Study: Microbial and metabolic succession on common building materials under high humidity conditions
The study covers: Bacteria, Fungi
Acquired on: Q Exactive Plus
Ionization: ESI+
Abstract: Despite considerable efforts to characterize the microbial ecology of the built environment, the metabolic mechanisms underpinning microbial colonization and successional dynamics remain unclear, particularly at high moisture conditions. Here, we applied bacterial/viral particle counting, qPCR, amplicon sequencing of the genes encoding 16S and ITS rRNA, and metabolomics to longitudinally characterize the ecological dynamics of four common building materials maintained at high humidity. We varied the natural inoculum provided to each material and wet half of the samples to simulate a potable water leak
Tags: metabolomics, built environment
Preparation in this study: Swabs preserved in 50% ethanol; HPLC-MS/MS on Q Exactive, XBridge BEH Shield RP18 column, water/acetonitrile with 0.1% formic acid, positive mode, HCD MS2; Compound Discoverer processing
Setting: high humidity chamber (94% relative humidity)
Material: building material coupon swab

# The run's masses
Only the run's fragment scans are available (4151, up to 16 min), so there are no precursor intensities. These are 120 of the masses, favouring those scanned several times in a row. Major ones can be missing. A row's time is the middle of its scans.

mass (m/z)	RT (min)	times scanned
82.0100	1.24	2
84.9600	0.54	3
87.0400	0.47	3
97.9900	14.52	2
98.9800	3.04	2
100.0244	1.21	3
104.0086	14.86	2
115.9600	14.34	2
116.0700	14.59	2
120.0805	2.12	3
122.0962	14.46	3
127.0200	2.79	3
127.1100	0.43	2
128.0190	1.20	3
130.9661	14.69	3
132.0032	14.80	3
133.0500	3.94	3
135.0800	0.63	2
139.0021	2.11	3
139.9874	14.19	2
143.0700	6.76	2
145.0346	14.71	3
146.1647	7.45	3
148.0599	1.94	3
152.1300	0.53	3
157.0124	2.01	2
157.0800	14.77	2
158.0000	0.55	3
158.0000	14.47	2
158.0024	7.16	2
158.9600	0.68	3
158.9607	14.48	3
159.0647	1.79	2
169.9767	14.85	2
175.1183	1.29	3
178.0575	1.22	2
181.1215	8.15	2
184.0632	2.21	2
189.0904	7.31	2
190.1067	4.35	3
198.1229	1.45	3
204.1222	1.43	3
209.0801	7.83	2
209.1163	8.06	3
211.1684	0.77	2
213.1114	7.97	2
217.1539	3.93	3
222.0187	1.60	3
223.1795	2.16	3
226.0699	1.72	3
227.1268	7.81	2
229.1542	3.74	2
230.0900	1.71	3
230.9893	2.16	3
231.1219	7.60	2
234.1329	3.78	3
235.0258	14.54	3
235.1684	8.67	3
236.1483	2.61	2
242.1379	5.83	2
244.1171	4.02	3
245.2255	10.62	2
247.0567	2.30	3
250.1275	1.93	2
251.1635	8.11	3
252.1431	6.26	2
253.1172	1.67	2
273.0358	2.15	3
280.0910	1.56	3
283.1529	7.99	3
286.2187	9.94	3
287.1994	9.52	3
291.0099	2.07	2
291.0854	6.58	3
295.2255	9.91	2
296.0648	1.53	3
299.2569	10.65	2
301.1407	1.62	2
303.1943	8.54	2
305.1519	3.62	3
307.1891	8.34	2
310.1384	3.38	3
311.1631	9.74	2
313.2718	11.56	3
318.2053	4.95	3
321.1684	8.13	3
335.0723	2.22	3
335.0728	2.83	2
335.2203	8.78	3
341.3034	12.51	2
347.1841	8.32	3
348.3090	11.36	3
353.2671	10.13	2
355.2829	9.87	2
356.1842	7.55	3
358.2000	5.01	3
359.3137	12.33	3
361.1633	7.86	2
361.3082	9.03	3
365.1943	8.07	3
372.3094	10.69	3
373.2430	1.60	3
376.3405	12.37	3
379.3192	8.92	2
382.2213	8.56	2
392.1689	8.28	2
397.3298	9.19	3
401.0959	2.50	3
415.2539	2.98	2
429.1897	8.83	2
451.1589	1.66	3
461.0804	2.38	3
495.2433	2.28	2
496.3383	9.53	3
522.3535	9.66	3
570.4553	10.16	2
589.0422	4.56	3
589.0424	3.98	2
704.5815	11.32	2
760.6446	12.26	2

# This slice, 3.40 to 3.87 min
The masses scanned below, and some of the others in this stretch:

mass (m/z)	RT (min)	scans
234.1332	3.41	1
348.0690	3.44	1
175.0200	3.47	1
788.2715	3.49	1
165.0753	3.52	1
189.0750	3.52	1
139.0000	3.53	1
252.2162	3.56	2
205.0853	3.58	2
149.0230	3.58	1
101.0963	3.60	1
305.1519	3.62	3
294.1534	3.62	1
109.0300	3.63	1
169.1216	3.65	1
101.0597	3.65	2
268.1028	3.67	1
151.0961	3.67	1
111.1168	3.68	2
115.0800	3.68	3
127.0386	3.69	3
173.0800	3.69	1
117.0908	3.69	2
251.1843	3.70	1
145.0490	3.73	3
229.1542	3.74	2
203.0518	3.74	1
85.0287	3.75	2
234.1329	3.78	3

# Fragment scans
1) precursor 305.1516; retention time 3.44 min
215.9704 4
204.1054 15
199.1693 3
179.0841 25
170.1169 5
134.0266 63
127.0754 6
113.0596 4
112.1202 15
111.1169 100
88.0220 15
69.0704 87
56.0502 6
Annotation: Tentative composition C13H25N2O4S+.
Peaks: m/z 204.1054 C9H18NO2S+; m/z 179.0841 C6H15N2O2S+; m/z 170.1169 C9H16NO2+; m/z 134.0266 C4H8NO2S+; m/z 127.0754 C7H11O2+; m/z 111.1169 C8H15+; m/z 88.0220 C3H6NS+; m/z 69.0704 C5H9+; m/z 56.0502 C3H6N+

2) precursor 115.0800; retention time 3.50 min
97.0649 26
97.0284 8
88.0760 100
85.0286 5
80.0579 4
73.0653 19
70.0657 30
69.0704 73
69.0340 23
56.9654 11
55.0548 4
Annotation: Unknown.

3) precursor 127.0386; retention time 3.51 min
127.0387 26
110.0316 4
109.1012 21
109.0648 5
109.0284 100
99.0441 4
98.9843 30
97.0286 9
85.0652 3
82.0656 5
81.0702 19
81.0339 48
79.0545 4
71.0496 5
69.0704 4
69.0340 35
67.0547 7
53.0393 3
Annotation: Level 3: related to the [M+H-H2O]+ ion of 3,4-dihydroxyphenylglycol, OCC(O)c1ccc(O)c(O)c1, with -C2H2 (-26.0157 Da). (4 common, 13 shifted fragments) That gives C6H7O3+. The formula is firmer than the structure.
Peaks: m/z 127.0387 C6H7O3+ precursor; m/z 109.0284 C6H5O2+ (H2O lost); m/z 99.0441 C5H7O2+ (CO lost); m/z 97.0286 C5H5O2+ (CH2O lost); m/z 81.0339 C5H5O+ (CH2O2 lost); m/z 71.0496 C4H7O+ (C2O2 lost); m/z 69.0340 C4H5O+ (C2H2O2 lost); m/z 53.0393 C4H5+ (C2H2O3 lost)

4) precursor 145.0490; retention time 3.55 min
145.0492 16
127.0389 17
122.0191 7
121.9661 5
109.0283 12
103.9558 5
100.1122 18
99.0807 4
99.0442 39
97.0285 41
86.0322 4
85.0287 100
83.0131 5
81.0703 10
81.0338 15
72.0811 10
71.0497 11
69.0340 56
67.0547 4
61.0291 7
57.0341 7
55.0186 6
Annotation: Composition C6H9O4+; not identified further.
Peaks: m/z 145.0492 C6H9O4+ precursor; m/z 127.0389 C6H7O3+ (H2O lost); m/z 109.0283 C6H5O2+ (2 H2O lost); m/z 99.0442 C5H7O2+ (CH2O2 lost); m/z 97.0285 C5H5O2+ (CH4O2 lost); m/z 85.0287 C4H5O2+ (C2H4O2 lost); m/z 83.0131 C4H3O2+ (C2H6O2 lost); m/z 81.0338 C5H5O+ (CH2O2 + H2O lost); m/z 71.0497 C4H7O+ (C2H2O3 lost); m/z 69.0340 C4H5O+ (C2H4O3 lost); m/z 67.0547 C5H7+ (CH2O4 lost); m/z 61.0291 C2H5O2+ (C4H4O2 lost); m/z 57.0341 C3H5O+ (C3H4O3 lost); m/z 55.0186 C3H3O+ (C3H6O3 lost)

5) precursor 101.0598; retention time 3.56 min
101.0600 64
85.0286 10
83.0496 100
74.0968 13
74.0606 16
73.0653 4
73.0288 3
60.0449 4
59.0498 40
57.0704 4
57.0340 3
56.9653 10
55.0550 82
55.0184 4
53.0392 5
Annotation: Ion C5H9O2+, likely [M+H]+ of C5H8O2; structure open.
Peaks: m/z 101.0600 C5H9O2+ precursor; m/z 85.0286 C4H5O2+ (CH4 lost); m/z 83.0496 C5H7O+ (H2O lost); m/z 59.0498 C3H7O+ (C2H2O lost); m/z 55.0550 C4H7+ (CH2O2 lost); m/z 53.0392 C4H5+ (CH4O2 lost)
Chance of each structure for C5H8O2 [M+H]+: 35% Acetylacetone, CC(=O)CC(C)=O; 10% 4-Oxopentanal, CC(=O)CCC=O; 9% Glutaraldehyde, O=CCCCC=O; 46% other

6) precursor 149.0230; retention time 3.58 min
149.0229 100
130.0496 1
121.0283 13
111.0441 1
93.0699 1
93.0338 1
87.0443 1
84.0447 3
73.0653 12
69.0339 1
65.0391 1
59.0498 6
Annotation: Composition C8H5O3+; not identified further.

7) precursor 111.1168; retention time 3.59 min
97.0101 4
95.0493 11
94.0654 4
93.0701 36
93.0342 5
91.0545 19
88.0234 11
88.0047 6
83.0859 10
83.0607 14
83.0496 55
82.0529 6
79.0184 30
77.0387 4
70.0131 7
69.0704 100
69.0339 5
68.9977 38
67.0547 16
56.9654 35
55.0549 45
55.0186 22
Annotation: Tentative composition C8H15+.

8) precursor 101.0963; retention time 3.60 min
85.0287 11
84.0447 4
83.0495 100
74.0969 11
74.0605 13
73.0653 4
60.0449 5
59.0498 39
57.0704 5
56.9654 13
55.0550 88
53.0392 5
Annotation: Composition C6H13O+; not identified further. This scan alone may not settle the call.

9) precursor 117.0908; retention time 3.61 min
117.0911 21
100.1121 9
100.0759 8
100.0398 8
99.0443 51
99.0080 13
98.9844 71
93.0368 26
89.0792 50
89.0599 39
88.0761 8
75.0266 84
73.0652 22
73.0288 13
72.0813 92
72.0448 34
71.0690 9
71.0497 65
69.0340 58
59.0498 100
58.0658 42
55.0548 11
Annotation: Tentative composition C6H13O2+. May be an in-source fragment. Some main peaks are unassigned, so the spectrum may be mixed.

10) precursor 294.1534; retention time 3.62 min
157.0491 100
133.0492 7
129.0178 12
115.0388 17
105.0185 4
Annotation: [M+NH4]+ of C12H20O7, probably Triethyl citrate, CCOC(=O)CC(O)(CC(=O)OCC)C(=O)OCC. Likely class: Carboxylic acids and derivatives.
Peaks: m/z 157.0491 C7H9O4+; m/z 133.0492 C5H9O4+; m/z 129.0178 C5H5O4+; m/z 115.0388 C5H7O3+
Chance of each structure for C12H20O7 [M+NH4]+: 88% Triethyl citrate, CCOC(=O)CC(O)(CC(=O)OCC)C(=O)OCC; 12% other

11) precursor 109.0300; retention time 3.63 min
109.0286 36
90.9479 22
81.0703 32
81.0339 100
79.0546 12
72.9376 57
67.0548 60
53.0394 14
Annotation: Ion C6H5O2+, likely [M+H]+ of C6H4O2; structure open.

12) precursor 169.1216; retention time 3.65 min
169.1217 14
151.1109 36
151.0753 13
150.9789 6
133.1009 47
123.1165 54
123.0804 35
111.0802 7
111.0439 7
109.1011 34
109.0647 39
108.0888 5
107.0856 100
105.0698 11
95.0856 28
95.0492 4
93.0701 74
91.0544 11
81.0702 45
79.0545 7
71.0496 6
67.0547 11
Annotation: Ion C10H17O2+, likely [M+H]+ of C10H16O2; structure open.
Peaks: m/z 169.1217 C10H17O2+ precursor; m/z 151.1109 C10H15O+ (H2O lost); m/z 133.1009 C10H13+ (2 H2O lost); m/z 123.1165 C9H15+ (CH2O2 lost); m/z 123.0804 C8H11O+ (C2H6O lost); m/z 111.0802 C7H11O+ (C3H6O lost); m/z 111.0439 C6H7O2+ (C4H10 lost); m/z 109.1011 C8H13+ (C2H4O2 lost); m/z 109.0647 C7H9O+ (C3H8O lost); m/z 107.0856 C8H11+ (C2H6O2 lost); m/z 105.0698 C8H9+; m/z 95.0856 C7H11+ (C3H6O2 lost); m/z 95.0492 C6H7O+ (C4H10O lost); m/z 93.0701 C7H9+ (C3H8O2 lost); m/z 91.0544 C7H7+; m/z 81.0702 C6H9+ (C4H8O2 lost); m/z 79.0545 C6H7+ (C4H10O2 lost); m/z 71.0496 C4H7O+ (C6H10O lost); m/z 67.0547 C5H7+

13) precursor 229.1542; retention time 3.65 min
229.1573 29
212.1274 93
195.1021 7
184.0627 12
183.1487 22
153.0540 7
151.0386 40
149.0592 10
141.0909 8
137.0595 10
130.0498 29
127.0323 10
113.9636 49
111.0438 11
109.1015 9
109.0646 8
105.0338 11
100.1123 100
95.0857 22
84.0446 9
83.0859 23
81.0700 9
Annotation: Ion C11H21N2O3+, likely [M+H]+ of C11H20N2O3; structure open. Likely class: Carboxylic acids and derivatives.
Peaks: m/z 229.1573 C11H21N2O3+ precursor; m/z 212.1274 C11H18NO3+ (NH3 lost); m/z 183.1487 C10H19N2O+ (CH2O2 lost); m/z 141.0909 C8H13O2+ (C3H8N2O lost); m/z 137.0595 C8H9O2+; m/z 130.0498 C5H8NO3+ (C6H13N lost); m/z 111.0438 C6H7O2+; m/z 109.1015 C8H13+; m/z 109.0646 C7H9O+; m/z 105.0338 C7H5O+; m/z 100.1123 C6H14N+; m/z 95.0857 C7H11+; m/z 84.0446 C4H6NO+; m/z 83.0859 C6H11+; m/z 81.0700 C6H9+
Chance of each structure for C11H20N2O3 [M+H]+: 39% 2-amino-5-(cyclohexylamino)-5-oxopentanoic acid, NC(CCC(=O)NC1CCCCC1)C(=O)O; 4% C=CCCCCNC(=O)CCC(N)C(=O)O (in silico); 57% other

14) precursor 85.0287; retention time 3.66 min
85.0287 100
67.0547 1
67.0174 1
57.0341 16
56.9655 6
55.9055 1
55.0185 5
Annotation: Composition C4H5O2+; not identified further.
Peaks: m/z 85.0287 C4H5O2+ precursor; m/z 57.0341 C3H5O+ (CO lost); m/z 55.0185 C3H3O+ (CH2O lost)

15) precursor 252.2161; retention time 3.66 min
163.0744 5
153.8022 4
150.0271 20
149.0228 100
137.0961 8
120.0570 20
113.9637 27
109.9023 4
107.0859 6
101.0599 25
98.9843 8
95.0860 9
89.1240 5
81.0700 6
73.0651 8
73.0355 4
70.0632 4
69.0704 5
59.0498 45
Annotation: Unknown.

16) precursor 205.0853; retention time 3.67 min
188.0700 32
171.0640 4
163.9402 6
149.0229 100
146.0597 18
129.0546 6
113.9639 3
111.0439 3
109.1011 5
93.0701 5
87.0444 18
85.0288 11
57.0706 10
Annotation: Tentative composition C12H13O3+. This scan alone may not settle the call.
Peaks: m/z 149.0229 C8H5O3+ (C4H8 lost); m/z 129.0546 C6H9O3+ (C6H4 lost); m/z 93.0701 C7H9+; m/z 87.0444 C4H7O2+; m/z 85.0288 C4H5O2+; m/z 57.0706 C4H9+

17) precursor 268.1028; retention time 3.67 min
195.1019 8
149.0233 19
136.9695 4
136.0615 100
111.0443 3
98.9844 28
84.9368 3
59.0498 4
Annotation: Tentatively Adenosine, Nc1ncnc2c1ncn2C1OC(CO)C(O)C1O or a related isomer (C10H13N5O4, [M+H]+).
Peaks: m/z 136.0615 C5H6N5+
Chance of each structure for C10H13N5O4 [M+H]+: 30% Adenosine, Nc1ncnc2c1ncn2C1OC(CO)C(O)C1O; 70% other

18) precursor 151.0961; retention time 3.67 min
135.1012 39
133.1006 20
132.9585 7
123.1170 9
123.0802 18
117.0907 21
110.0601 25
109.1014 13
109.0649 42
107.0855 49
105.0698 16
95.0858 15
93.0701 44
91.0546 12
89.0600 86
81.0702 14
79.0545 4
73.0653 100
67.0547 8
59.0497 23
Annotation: Ion C6H15O4+, likely [M+H]+ of C6H14O4; structure open.

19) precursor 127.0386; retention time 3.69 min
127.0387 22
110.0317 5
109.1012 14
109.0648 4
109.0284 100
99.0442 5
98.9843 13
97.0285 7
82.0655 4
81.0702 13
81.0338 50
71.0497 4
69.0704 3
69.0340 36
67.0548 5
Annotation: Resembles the [M+H-H2O]+ spectrum of 3,4-dihydroxyphenylglycol (OCC(O)c1ccc(O)c(O)c1, m/z 153.0546); the precursor differs by -C2H2. (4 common, 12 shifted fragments) Ion formula C6H7O3+. Treat the relationship as a lead only.
Peaks: m/z 127.0387 C6H7O3+ precursor; m/z 109.0284 C6H5O2+ (H2O lost); m/z 99.0442 C5H7O2+ (CO lost); m/z 97.0285 C5H5O2+ (CH2O lost); m/z 81.0338 C5H5O+ (CH2O2 lost); m/z 71.0497 C4H7O+ (C2O2 lost); m/z 69.0340 C4H5O+ (C2H2O2 lost)

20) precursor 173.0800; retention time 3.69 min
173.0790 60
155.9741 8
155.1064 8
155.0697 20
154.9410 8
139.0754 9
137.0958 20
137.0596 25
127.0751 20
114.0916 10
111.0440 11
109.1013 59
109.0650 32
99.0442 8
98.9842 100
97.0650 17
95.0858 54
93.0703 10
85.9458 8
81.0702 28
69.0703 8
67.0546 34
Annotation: Neutral losses: H2O to 155.0697, 2 H2O to 137.0596, CH2O2 to 127.0751, CH2O2 + H2O to 109.0650. Fragments with one fitting formula: 111.0440 C6H7O2+, 109.0650 C7H9O+, 99.0442 C5H7O2+, 97.0650 C6H9O+, 95.0858 C7H11+, 93.0703 C7H9+, 81.0702 C6H9+, 69.0703 C5H9+, 67.0546 C5H7+.

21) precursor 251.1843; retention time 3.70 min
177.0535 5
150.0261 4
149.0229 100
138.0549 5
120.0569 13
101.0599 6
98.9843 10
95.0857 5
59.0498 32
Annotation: Tentative composition C12H27O5+. This spectrum alone may not be enough to confirm it. Some main peaks are unassigned, so the spectrum may be mixed.

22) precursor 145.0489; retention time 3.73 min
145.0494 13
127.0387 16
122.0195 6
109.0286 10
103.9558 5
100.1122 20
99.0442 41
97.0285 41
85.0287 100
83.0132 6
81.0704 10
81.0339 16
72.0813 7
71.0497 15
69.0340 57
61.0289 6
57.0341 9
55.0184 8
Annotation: Composition C6H9O4+; not identified further.
Peaks: m/z 145.0494 C6H9O4+ precursor; m/z 127.0387 C6H7O3+ (H2O lost); m/z 109.0286 C6H5O2+ (2 H2O lost); m/z 99.0442 C5H7O2+ (CH2O2 lost); m/z 97.0285 C5H5O2+ (CH4O2 lost); m/z 85.0287 C4H5O2+ (C2H4O2 lost); m/z 83.0132 C4H3O2+ (C2H6O2 lost); m/z 81.0339 C5H5O+ (CH2O2 + H2O lost); m/z 71.0497 C4H7O+ (C2H2O3 lost); m/z 69.0340 C4H5O+ (C2H4O3 lost); m/z 61.0289 C2H5O2+ (C4H4O2 lost); m/z 57.0341 C3H5O+ (C3H4O3 lost); m/z 55.0184 C3H3O+ (C3H6O3 lost)

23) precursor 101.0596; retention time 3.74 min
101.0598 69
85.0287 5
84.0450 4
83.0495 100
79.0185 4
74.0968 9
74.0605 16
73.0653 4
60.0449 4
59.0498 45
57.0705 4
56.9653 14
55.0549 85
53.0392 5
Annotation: Composition C5H9O2+; not identified further.
Peaks: m/z 101.0598 C5H9O2+ precursor; m/z 85.0287 C4H5O2+ (CH4 lost); m/z 83.0495 C5H7O+ (H2O lost); m/z 73.0653 C4H9O+ (CO lost); m/z 59.0498 C3H7O+ (C2H2O lost); m/z 55.0549 C4H7+ (CH2O2 lost); m/z 53.0392 C4H5+ (CH4O2 lost)

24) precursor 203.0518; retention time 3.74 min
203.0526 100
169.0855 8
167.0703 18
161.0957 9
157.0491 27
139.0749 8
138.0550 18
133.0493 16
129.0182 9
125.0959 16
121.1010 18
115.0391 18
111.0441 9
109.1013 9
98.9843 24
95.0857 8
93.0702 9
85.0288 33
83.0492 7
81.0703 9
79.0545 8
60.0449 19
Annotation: Tentative composition C6H12NaO6+.

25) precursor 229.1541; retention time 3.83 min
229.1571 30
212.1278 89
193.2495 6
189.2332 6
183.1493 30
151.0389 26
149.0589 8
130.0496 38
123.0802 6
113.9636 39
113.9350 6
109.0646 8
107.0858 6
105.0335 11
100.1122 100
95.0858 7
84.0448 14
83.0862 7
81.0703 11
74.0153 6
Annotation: Ion C11H21N2O3+, likely [M+H]+ of C11H20N2O3; structure open. Likely class: Carboxylic acids and derivatives.
Peaks: m/z 229.1571 C11H21N2O3+ precursor; m/z 212.1278 C11H18NO3+ (NH3 lost); m/z 183.1493 C10H19N2O+ (CH2O2 lost); m/z 130.0496 C5H8NO3+ (C6H13N lost); m/z 123.0802 C8H11O+; m/z 109.0646 C7H9O+; m/z 107.0858 C8H11+; m/z 105.0335 C7H5O+; m/z 100.1122 C6H14N+; m/z 95.0858 C7H11+; m/z 84.0448 C4H6NO+; m/z 83.0862 C6H11+; m/z 81.0703 C6H9+
Chance of each structure for C11H20N2O3 [M+H]+: 39% 2-amino-5-(cyclohexylamino)-5-oxopentanoic acid, NC(CCC(=O)NC1CCCCC1)C(=O)O; 4% C=CCCCCNC(=O)CCC(N)C(=O)O (in silico); 57% other

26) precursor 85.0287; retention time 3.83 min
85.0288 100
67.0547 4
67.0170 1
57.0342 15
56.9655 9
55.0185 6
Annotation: Composition C4H5O2+; not identified further.
Peaks: m/z 85.0288 C4H5O2+ precursor; m/z 67.0170 C4H3O+ (H2O lost); m/z 57.0342 C3H5O+ (CO lost); m/z 55.0185 C3H3O+ (CH2O lost)

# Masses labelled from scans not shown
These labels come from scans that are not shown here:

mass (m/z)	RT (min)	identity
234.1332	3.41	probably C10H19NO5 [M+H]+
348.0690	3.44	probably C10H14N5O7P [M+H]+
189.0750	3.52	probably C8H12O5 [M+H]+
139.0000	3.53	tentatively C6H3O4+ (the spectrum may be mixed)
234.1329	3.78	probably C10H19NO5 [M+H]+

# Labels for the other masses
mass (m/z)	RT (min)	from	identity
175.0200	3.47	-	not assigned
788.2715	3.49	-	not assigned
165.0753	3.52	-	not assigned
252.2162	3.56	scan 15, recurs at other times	not assigned (perhaps background, or a peak's tail)
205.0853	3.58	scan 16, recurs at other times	tentatively C12H13O3+ (perhaps background, or a peak's tail)
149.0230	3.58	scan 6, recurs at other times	probably C8H5O3+ (perhaps background, or a peak's tail)
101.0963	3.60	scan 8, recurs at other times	probably C6H13O+ (perhaps background, or a peak's tail)
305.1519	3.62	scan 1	tentatively C13H25N2O4S+
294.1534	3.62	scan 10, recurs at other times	likely Triethyl citrate, C12H20O7 [M+NH4]+, usually a lab contaminant (perhaps background, or a peak's tail)
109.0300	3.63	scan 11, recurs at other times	probably C6H4O2 [M+H]+ (perhaps background, or a peak's tail)
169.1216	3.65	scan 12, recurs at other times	probably C10H16O2 [M+H]+ (perhaps background, or a peak's tail)
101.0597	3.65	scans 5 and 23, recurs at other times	probably C5H8O2 [M+H]+ (perhaps background, or a peak's tail)
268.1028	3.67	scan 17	tentatively Adenosine or an isomer, C10H13N5O4 [M+H]+
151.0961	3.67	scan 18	probably C6H14O4 [M+H]+
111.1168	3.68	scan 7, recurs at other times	tentatively C8H15+ (perhaps background, or a peak's tail)
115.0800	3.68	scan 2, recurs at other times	not assigned (perhaps background, or a peak's tail)
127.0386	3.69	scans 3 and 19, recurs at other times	C6H7O3+ (perhaps background, or a peak's tail)
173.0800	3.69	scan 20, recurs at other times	not assigned (perhaps background, or a peak's tail)
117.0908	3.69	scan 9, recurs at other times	tentatively C6H13O2+ (the spectrum may be mixed) (perhaps background, or a peak's tail)
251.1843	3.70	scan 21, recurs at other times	tentatively C12H27O5+ (the spectrum may be mixed) (perhaps background, or a peak's tail)
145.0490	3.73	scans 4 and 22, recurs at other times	C6H9O4+ (perhaps background, or a peak's tail)
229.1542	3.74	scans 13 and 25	probably C11H20N2O3 [M+H]+
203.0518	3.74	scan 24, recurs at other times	tentatively C6H12NaO6+ (perhaps background, or a peak's tail)
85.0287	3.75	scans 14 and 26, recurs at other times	C4H5O2+ (perhaps background, or a peak's tail)